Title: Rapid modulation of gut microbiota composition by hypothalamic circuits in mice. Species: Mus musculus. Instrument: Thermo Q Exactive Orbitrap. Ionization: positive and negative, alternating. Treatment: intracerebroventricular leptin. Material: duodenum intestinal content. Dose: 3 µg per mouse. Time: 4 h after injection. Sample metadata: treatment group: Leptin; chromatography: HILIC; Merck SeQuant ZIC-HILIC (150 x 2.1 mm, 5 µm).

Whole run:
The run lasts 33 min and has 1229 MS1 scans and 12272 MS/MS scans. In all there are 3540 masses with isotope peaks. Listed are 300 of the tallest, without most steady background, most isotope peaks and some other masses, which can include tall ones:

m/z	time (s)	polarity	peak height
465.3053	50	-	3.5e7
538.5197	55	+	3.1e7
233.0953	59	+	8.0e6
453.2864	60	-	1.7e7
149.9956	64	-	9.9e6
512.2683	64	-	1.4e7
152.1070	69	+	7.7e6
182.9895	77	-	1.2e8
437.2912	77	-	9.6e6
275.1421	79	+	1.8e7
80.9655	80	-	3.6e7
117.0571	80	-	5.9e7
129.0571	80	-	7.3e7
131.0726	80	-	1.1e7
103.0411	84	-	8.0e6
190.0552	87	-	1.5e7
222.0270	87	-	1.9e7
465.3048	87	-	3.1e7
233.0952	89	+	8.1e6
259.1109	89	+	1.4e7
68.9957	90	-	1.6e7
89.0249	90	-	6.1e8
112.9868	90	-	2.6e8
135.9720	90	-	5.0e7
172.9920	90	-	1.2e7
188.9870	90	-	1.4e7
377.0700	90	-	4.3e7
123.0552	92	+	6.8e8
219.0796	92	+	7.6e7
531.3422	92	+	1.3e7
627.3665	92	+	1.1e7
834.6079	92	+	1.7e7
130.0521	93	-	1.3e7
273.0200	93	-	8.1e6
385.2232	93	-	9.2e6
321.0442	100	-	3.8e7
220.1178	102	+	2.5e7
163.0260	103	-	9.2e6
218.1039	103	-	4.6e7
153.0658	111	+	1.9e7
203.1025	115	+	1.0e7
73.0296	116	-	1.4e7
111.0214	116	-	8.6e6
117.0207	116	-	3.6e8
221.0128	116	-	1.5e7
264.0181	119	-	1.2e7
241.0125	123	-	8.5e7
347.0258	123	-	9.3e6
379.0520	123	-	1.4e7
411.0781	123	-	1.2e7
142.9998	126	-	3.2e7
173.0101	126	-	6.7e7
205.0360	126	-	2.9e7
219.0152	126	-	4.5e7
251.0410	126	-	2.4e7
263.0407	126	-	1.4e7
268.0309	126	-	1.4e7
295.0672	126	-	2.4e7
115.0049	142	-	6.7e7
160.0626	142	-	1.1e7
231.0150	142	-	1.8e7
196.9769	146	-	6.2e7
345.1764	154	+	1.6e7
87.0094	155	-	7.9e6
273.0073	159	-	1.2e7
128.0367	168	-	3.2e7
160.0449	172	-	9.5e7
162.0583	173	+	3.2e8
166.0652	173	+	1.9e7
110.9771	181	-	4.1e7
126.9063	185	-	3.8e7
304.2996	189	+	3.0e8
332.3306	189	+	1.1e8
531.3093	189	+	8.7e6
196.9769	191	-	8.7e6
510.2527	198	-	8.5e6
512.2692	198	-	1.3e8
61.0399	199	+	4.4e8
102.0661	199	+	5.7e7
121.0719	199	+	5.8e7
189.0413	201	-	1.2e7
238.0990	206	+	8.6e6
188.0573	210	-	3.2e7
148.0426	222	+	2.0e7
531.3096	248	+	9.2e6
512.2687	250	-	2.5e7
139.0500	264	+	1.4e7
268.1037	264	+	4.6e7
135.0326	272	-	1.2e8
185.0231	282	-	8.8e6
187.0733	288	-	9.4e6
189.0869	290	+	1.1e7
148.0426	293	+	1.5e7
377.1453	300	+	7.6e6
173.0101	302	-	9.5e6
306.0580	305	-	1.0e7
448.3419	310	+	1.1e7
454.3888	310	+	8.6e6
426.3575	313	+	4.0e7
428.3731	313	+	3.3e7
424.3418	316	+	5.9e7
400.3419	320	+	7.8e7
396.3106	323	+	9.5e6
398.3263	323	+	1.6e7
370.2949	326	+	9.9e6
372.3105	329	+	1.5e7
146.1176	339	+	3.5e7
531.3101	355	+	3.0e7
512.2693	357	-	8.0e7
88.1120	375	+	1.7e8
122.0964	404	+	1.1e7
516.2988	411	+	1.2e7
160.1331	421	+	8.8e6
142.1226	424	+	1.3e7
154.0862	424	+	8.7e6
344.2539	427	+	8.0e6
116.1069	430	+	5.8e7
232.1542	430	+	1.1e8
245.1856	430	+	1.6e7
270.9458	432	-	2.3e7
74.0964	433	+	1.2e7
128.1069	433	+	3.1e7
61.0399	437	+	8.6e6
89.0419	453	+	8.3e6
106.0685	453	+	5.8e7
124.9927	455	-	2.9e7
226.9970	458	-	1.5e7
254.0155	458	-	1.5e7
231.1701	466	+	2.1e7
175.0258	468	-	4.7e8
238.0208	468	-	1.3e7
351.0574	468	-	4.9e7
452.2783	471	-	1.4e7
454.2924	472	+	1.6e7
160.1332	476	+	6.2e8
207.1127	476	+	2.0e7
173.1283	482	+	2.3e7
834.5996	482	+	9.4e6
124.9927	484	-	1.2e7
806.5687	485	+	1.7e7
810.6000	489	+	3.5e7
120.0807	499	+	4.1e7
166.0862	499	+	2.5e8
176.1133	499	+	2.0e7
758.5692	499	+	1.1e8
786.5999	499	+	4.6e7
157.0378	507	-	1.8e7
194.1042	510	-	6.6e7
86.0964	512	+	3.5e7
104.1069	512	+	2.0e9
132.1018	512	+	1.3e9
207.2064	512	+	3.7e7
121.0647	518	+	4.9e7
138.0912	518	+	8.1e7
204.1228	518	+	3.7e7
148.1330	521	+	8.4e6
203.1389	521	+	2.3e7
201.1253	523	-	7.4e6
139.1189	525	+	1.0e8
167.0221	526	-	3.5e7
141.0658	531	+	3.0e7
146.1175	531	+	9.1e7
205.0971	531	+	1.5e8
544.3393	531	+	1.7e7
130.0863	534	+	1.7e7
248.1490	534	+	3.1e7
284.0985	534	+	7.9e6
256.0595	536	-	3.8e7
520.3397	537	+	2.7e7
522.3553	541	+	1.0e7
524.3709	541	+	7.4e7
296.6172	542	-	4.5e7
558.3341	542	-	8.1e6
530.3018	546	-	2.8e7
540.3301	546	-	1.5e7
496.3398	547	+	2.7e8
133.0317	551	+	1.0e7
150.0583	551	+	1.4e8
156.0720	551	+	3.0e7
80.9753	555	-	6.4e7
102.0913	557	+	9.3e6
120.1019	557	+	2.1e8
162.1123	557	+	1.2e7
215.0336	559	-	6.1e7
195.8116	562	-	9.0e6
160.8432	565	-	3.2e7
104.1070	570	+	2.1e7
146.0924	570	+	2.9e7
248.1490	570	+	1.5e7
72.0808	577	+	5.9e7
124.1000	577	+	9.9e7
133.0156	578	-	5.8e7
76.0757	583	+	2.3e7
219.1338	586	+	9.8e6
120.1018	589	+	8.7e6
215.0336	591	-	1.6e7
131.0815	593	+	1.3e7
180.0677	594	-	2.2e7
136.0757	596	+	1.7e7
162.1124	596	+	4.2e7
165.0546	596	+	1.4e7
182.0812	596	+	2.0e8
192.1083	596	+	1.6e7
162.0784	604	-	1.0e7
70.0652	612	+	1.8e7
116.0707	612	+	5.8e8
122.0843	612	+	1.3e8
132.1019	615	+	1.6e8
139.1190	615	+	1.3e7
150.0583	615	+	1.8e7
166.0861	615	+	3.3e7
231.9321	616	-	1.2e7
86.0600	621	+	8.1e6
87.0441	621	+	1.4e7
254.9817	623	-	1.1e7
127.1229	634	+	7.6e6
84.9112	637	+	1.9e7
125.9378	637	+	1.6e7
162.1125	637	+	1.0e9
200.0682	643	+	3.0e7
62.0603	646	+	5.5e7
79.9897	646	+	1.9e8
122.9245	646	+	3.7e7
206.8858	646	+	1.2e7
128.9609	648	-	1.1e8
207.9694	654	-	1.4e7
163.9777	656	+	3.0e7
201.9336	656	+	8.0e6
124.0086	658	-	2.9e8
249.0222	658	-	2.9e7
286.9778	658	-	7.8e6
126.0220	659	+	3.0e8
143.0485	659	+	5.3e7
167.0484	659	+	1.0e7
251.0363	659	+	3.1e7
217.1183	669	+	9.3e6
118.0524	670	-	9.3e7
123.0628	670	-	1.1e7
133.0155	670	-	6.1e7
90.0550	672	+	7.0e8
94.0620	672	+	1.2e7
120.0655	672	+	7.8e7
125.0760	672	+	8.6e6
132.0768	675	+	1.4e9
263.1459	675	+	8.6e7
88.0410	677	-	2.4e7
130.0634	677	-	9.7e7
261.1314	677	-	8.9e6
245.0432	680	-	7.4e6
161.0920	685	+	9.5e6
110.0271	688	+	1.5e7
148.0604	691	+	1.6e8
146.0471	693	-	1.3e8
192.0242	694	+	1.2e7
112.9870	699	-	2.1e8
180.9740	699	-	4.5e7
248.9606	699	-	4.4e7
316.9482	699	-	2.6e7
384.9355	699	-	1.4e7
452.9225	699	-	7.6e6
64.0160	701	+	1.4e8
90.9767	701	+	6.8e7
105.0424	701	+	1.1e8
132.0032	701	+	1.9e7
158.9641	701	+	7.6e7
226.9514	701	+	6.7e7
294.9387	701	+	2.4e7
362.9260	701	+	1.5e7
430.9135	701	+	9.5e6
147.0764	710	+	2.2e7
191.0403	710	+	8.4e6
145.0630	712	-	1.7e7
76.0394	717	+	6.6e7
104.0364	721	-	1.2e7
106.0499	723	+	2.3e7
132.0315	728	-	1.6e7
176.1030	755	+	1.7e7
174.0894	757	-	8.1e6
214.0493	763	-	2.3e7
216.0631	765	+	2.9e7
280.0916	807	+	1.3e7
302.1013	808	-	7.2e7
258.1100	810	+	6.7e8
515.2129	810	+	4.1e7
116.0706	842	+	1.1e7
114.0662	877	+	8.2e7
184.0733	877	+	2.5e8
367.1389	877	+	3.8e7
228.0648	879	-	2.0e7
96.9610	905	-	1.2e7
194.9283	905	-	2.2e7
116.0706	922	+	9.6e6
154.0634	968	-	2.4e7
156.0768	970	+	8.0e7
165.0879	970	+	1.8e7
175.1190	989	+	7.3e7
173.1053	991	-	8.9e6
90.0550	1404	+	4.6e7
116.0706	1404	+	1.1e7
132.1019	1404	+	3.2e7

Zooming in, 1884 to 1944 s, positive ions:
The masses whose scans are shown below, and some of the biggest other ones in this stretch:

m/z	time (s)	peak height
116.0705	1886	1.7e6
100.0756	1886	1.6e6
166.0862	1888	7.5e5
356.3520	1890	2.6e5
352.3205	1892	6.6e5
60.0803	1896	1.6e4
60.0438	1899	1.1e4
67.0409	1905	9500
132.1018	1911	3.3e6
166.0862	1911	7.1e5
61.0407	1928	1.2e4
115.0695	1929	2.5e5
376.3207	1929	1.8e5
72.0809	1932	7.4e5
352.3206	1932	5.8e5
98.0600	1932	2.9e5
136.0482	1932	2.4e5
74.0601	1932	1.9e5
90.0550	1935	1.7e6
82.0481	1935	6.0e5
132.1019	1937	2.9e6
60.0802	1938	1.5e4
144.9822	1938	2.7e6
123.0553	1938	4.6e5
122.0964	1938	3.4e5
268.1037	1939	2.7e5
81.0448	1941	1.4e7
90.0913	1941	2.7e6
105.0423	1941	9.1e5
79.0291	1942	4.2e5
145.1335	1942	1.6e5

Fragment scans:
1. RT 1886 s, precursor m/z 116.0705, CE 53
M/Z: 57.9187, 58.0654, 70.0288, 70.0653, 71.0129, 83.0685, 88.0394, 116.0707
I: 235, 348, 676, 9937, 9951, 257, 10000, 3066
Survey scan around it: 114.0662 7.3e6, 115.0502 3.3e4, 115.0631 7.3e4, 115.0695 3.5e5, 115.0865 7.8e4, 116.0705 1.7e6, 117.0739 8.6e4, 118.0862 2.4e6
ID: Ion C5H10NO2+, likely [M+H]+ of C5H9NO2; structure open.
Peak assignments: 70.0288 C3H4NO+ (C2H6O lost); 70.0653 C4H8N+ (CH2O2 lost); 71.0129 C3H3O2+ (C2H7N lost); 88.0394 C3H6NO2+ (C2H4 lost); 116.0707 precursor

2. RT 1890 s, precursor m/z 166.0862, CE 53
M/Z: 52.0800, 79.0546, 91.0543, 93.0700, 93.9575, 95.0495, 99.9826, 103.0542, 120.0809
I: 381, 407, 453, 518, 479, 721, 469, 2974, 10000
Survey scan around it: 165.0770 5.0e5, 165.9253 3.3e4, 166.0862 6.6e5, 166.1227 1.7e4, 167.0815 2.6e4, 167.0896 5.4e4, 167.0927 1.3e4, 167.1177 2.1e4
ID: Neutral formula C9H11NO2 ([M+H]+); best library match Phenylalanine, SMILES NC(Cc1ccccc1)C(=O)O. (Organic acids and derivatives / Carboxylic acids and derivatives).
Peak assignments: 79.0546 C6H7+ (piece *c1ccccc1); 91.0543 C7H7+ benzyl/tropylium; 93.0700 C7H9+ (piece *Cc1ccccc1); 95.0495 C6H7O+ (C3H5NO lost); 103.0542 C8H7+ (CH5NO2 lost); 120.0809 C8H10N+ phenylalanine immonium

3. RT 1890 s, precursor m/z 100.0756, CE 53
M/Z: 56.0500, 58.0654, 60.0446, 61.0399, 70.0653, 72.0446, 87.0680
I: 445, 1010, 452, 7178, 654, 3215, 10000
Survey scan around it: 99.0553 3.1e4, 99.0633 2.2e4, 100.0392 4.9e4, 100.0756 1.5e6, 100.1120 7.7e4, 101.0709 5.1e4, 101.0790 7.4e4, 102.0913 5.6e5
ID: Ion formula C5H10NO+; adduct and structure open.
Peak assignments: 56.0500 C3H6N+ (C2H4O lost); 58.0654 C3H8N+ (C2H2O lost); 60.0446 C2H6NO+ (C3H4 lost); 70.0653 C4H8N+ (CH2O lost); 72.0446 C3H6NO+ (C2H4 lost)

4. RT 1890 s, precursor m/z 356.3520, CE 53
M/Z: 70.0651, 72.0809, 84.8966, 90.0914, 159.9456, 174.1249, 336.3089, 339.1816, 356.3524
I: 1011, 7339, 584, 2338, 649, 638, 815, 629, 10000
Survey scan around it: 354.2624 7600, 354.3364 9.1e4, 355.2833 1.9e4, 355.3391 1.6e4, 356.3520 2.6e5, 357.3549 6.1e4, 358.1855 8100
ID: Ion C22H46NO2+, likely [M+H]+ of C22H45NO2; structure open. Class: Fatty Acyls.
Possible structures for C22H45NO2 [M+H]+ (probability): 2-(dimethylamino)ethyl octadecanoate, CCCCCCCCCCCCCCCCCC(=O)OCCN(C)C, p=0.28; 1-(dimethylamino)ethyl octadecanoate, CCCCCCCCCCCCCCCCCC(=O)OC(C)N(C)C, p=0.04; not listed, p=0.68
Peak assignments: 70.0651 C4H8N+; 72.0809 C4H10N+; 90.0914 C4H12NO+; 356.3524 precursor

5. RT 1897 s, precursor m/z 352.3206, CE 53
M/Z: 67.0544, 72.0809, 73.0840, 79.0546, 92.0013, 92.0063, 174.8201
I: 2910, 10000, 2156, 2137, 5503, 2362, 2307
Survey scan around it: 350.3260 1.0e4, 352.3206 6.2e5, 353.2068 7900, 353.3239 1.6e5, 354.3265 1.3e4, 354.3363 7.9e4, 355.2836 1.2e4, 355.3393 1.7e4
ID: Ion C22H42NO2+, likely [M+H]+ of C22H41NO2; structure open.
Possible structures for C22H41NO2 [M+H]+ (probability): 2-(dimethylamino)ethyl (9Z,12Z)-octadeca-9,12-dienoate, CCCCCC=CCC=CCCCCCCCC(=O)OCCN(C)C, p=0.13; CCCCCC=CCC=CCCCCCCCC(=O)OC(C)N(C)C (in silico), p=0.06; not listed, p=0.81
Peak assignments: 67.0544 C5H7+; 72.0809 C4H10N+; 79.0546 C6H7+

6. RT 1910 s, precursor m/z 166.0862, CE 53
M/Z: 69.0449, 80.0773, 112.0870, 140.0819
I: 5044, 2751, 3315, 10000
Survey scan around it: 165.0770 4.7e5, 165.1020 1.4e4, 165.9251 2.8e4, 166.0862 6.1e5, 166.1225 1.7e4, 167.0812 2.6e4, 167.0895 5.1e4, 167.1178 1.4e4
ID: Ion formula probably C9H12NO2+.

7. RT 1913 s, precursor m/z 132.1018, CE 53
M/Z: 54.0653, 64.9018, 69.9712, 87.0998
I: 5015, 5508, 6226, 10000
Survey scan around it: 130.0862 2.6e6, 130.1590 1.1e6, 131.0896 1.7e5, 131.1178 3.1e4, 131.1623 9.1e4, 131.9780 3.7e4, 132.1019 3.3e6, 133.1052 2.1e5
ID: Ion formula C6H14NO2+; adduct and structure open. Much of the strong signal is not assigned to this ion.

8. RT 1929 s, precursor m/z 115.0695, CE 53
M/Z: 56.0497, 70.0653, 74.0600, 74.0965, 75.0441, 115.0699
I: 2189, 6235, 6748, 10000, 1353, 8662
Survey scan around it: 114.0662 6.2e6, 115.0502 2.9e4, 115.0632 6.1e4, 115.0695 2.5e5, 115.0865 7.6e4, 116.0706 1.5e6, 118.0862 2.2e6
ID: Ion formula C4H8N3O+; adduct and structure open. What was isolated is the M+1 isotope of that ion.

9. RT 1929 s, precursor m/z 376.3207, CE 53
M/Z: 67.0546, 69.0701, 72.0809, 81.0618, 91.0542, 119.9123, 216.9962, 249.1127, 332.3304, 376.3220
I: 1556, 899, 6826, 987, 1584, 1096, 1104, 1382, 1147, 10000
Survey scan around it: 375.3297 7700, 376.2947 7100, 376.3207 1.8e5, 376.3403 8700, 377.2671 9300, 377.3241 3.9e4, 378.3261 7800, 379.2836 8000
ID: Ion formula probably C24H42NO2+.
Possible structures for C24H41NO2 [M+H]+ (probability): N-(4-hydroxybutyl)icosa-5,8,11,14-tetraenamide, CCCCCC=CCC=CCC=CCC=CCCCC(=O)NCCCCO, p=0.43; N-(2-hydroxybutyl)icosa-5,8,11,14-tetraenamide, CCCCCC=CCC=CCC=CCC=CCCCC(=O)NCC(O)CC, p=0.04; not listed, p=0.53
Peak assignments: 67.0546 C5H7+; 69.0701 C5H9+; 72.0809 C4H10N+; 91.0542 C7H7+; 376.3220 precursor

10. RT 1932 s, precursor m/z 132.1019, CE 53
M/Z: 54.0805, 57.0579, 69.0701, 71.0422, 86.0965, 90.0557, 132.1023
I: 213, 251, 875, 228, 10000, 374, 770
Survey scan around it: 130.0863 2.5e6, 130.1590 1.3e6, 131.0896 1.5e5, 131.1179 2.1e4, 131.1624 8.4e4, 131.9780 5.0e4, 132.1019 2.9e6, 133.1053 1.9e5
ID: Tentatively Leucine, CC(C)CC(N)C(=O)O or a related isomer (C6H13NO2, [M+H]+).
Peak assignments: 69.0701 C5H9+ (CH5NO2 lost); 86.0965 C5H12N+ (CH2O2 lost); 132.1023 precursor

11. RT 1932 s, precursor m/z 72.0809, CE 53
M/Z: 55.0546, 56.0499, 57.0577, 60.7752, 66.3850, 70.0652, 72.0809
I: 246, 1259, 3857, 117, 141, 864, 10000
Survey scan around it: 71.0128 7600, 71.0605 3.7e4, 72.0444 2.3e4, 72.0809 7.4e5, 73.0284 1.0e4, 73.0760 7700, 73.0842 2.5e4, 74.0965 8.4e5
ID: Ion formula C4H10N+; adduct and structure open.
Peak assignments: 55.0546 C4H7+ (NH3 lost); 56.0499 C3H6N+ (CH4 lost); 72.0809 precursor

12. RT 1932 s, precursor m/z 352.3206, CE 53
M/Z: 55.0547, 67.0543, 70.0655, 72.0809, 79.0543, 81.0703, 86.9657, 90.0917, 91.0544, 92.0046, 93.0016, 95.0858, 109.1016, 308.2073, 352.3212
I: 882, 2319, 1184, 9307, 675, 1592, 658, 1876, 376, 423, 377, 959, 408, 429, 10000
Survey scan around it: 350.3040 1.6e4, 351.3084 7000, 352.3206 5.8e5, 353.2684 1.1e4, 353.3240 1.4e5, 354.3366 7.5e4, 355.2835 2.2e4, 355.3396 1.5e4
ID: Tentatively 2-(dimethylamino)ethyl (9Z,12Z)-octadeca-9,12-dienoate, CCCCCC=CCC=CCCCCCCCC(=O)OCCN(C)C or a related isomer (C22H41NO2, [M+H]+).
Peak assignments: 55.0547 C4H7+; 67.0543 C5H7+; 70.0655 C4H8N+; 72.0809 C4H10N+; 79.0543 C6H7+; 81.0703 C6H9+; 90.0917 C4H12NO+; 91.0544 C7H7+; 95.0858 C7H11+; 109.1016 C8H13+; 352.3212 precursor

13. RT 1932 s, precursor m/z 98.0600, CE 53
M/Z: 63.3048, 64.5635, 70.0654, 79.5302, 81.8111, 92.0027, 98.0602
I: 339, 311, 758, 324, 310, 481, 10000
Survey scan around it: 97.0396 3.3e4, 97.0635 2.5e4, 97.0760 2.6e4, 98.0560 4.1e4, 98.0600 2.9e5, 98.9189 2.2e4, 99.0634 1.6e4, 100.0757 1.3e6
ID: Ion formula probably C5H8NO+. This scan alone may not settle the call.

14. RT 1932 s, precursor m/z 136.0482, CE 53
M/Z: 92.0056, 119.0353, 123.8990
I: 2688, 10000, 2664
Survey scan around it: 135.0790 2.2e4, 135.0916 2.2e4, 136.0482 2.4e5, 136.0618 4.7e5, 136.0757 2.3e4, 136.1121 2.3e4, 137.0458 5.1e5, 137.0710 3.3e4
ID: Ion formula C4H7N3NaO+; adduct and structure open. This ion alone may not settle the call. The spectrum may be mixed.

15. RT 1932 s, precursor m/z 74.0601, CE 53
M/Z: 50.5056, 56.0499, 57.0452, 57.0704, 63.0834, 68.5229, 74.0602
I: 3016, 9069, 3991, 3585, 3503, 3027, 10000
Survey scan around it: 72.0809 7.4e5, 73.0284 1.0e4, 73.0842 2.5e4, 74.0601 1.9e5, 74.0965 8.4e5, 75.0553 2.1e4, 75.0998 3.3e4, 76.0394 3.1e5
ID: Ion C3H8NO+, likely [M+H]+ of C3H7NO; structure open. The spectrum may be mixed.

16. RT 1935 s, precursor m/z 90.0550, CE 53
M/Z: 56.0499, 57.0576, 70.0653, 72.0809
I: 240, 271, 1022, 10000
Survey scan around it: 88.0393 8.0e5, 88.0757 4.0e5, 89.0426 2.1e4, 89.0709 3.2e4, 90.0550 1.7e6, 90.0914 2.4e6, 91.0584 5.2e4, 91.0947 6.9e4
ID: Ion formula C3H8NO2+; adduct and structure open. Much of the strong signal is not assigned to this ion. The spectrum may be mixed.

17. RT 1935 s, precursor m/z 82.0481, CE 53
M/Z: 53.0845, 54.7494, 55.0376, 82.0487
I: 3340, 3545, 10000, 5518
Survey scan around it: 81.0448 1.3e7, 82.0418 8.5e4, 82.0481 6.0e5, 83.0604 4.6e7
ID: Ion formula C4H5N2+; adduct and structure open. What was isolated is the M+1 isotope of that ion.

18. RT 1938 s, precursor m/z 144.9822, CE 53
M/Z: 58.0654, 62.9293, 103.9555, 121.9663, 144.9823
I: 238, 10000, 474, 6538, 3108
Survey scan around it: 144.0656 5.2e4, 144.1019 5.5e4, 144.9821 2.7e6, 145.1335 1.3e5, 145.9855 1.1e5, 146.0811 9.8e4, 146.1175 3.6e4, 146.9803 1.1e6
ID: Likely inorganic or metal-containing ion.

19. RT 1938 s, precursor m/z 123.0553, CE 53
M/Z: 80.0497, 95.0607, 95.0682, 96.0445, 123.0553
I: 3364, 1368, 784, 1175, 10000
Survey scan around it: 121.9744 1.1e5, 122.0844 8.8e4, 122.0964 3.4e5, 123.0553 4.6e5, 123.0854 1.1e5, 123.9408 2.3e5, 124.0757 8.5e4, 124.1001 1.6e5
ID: Tentatively Nicotinamide, NC(=O)c1cccnc1 (C6H6N2O, [M+H]+). Class: Pyridines and derivatives.
Possible structures for C6H6N2O [M+H]+ (probability): Nicotinamide, NC(=O)c1cccnc1, p=0.69; Isonicotinamide, NC(=O)c1ccncc1, p=0.04; not listed, p=0.27
Peak assignments: 80.0497 C5H6N+ (HNCO lost); 95.0607 C5H7N2+ (CO lost); 96.0445 C5H6NO+ (HCN lost); 123.0553 precursor

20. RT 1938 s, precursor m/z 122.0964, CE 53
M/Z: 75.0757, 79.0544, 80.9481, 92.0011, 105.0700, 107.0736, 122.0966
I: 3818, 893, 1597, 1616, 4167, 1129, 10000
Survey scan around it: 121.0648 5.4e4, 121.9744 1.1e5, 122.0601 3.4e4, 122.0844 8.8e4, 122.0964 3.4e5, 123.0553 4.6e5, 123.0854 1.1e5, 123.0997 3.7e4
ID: Ion formula C8H12N+; adduct and structure open.

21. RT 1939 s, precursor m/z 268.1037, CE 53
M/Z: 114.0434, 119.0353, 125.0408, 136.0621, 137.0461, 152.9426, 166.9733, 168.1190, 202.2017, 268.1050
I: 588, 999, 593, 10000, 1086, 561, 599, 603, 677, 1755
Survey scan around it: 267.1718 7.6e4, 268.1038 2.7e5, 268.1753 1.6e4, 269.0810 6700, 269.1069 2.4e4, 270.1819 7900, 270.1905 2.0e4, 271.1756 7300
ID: [M+H]+ of C10H13N5O4, probably Adenosine, Nc1ncnc2c1ncn2C1OC(CO)C(O)C1O. Class: Purine nucleosides.
Possible structures for C10H13N5O4 [M+H]+ (probability): Adenosine, Nc1ncnc2c1ncn2C1OC(CO)C(O)C1O, p=0.82; not listed, p=0.18
Peak assignments: 119.0353 C5H3N4+; 136.0621 C5H6N5+ protonated adenine; 137.0461 C5H5N4O+; 268.1050 precursor

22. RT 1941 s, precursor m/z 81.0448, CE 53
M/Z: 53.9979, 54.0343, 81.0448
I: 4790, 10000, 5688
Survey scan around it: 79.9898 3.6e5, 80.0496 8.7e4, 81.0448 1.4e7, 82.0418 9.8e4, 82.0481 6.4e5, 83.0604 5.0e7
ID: Ion C4H5N2+, likely [M+H]+ of C4H4N2; structure open.
Possible structures for C4H4N2 [M+H]+ (probability): Pyrimidine, c1cncnc1, p=0.15; Pyridazine, c1ccnnc1, p=0.07; Pyrazine, c1cnccn1, p=0.07; not listed, p=0.71
Peak assignments: 54.0343 C3H4N+ (HCN lost); 81.0448 precursor

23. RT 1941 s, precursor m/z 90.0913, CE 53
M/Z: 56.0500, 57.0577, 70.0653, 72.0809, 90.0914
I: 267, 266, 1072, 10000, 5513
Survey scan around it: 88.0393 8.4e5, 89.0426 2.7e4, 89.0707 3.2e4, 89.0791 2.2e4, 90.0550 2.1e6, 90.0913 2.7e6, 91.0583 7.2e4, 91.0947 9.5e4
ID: [M+H]+ of C4H11NO, probably Dimethylethanolamine, CN(C)CCO. Class: Organonitrogen compounds.
Possible structures for C4H11NO [M+H]+ (probability): Dimethylethanolamine, CN(C)CCO, p=0.77; not listed, p=0.23
Peak assignments: 72.0809 C4H10N+ (H2O lost); 90.0914 precursor

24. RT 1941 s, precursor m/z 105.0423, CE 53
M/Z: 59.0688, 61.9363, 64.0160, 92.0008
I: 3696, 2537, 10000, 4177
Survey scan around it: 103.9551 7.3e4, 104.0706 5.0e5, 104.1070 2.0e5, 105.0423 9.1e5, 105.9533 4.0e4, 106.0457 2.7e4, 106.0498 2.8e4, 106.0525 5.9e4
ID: Ion formula probably C4H6N2Na+.

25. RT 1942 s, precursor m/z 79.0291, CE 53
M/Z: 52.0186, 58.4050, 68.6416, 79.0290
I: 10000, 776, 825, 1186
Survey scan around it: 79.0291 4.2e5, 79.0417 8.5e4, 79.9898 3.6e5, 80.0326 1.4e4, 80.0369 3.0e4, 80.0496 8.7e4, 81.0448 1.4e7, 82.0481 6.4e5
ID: Ion C4H3N2+, likely [M+H]+ of C4H2N2; structure open. This scan alone may not settle the call.
Peak assignments: 52.0186 C3H2N+ (HCN lost); 79.0290 precursor

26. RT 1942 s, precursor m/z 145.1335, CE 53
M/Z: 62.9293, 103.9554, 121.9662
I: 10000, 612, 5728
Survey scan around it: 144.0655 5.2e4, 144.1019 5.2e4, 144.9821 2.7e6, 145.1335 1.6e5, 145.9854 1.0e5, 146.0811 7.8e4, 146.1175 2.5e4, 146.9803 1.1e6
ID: Ion formula probably C7H17N2O+. This ion alone may not settle the call. Much of the strong signal is not assigned to this ion. The spectrum may be mixed.

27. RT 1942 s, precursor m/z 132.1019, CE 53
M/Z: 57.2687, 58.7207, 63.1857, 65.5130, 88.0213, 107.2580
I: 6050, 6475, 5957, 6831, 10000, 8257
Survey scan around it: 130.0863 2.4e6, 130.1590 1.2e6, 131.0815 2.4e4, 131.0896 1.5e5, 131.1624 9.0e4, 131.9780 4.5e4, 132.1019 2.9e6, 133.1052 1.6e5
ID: Ion formula C6H14NO2+; adduct and structure open. This scan alone may not settle the call. Much of the strong signal is not assigned to this ion.

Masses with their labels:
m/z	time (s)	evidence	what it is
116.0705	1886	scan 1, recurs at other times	probably C5H9NO2 [M+H]+ (perhaps background, or a peak's tail)
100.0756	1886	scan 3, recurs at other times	C5H10NO+ (perhaps background, or a peak's tail)
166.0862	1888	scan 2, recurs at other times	putatively Phenylalanine, C9H11NO2 [M+H]+ (perhaps background, or a peak's tail)
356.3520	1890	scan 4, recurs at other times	probably C22H45NO2 [M+H]+ (perhaps background, or a peak's tail)
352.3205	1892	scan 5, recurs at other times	probably C22H41NO2 [M+H]+ (perhaps background, or a peak's tail)
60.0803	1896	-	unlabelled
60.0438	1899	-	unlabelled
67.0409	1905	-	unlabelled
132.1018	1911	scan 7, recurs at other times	probably C6H14NO2+ (the spectrum may be mixed) (perhaps background, or a peak's tail)
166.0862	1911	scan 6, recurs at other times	tentatively C9H12NO2+ (perhaps background, or a peak's tail)
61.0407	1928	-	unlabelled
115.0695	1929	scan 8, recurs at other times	perhaps an isotope peak of C4H8N3O+ (perhaps background, or a peak's tail)
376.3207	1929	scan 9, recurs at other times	tentatively C24H42NO2+ (perhaps background, or a peak's tail)
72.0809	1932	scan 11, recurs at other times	C4H10N+ (perhaps background, or a peak's tail)
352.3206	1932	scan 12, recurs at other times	tentatively 2-(dimethylamino)ethyl (9Z,12Z)-octadeca-9,12-dienoate or an isomer, C22H41NO2 [M+H]+ (perhaps background, or a peak's tail)
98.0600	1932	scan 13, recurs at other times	tentatively C5H8NO+ (perhaps background, or a peak's tail)
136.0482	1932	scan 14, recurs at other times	probably C4H7N3NaO+ (the spectrum may be mixed) (perhaps background, or a peak's tail)
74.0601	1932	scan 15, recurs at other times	probably C3H7NO [M+H]+ (the spectrum may be mixed) (perhaps background, or a peak's tail)
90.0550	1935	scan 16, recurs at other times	probably C3H8NO2+ (the spectrum may be mixed) (perhaps background, or a peak's tail)
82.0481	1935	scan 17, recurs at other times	perhaps an isotope peak of C4H5N2+ (perhaps background, or a peak's tail)
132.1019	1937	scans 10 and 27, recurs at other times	tentatively Leucine or an isomer, C6H13NO2 [M+H]+ (perhaps background, or a peak's tail)
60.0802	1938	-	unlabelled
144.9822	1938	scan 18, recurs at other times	probably an inorganic or metal-containing ion (perhaps background, or a peak's tail)
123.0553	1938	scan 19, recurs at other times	tentatively Nicotinamide, C6H6N2O [M+H]+ (perhaps background, or a peak's tail)
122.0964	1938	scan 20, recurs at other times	probably C8H12N+ (perhaps background, or a peak's tail)
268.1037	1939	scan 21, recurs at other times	likely Adenosine, C10H13N5O4 [M+H]+ (perhaps background, or a peak's tail)
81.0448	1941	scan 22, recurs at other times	probably C4H4N2 [M+H]+ (perhaps background, or a peak's tail)
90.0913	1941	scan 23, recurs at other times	likely Dimethylethanolamine, C4H11NO [M+H]+ (perhaps background, or a peak's tail)
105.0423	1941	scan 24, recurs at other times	tentatively C4H6N2Na+ (perhaps background, or a peak's tail)
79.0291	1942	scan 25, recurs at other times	probably C4H2N2 [M+H]+ (perhaps background, or a peak's tail)
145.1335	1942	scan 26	tentatively C7H17N2O+ (the spectrum may be mixed)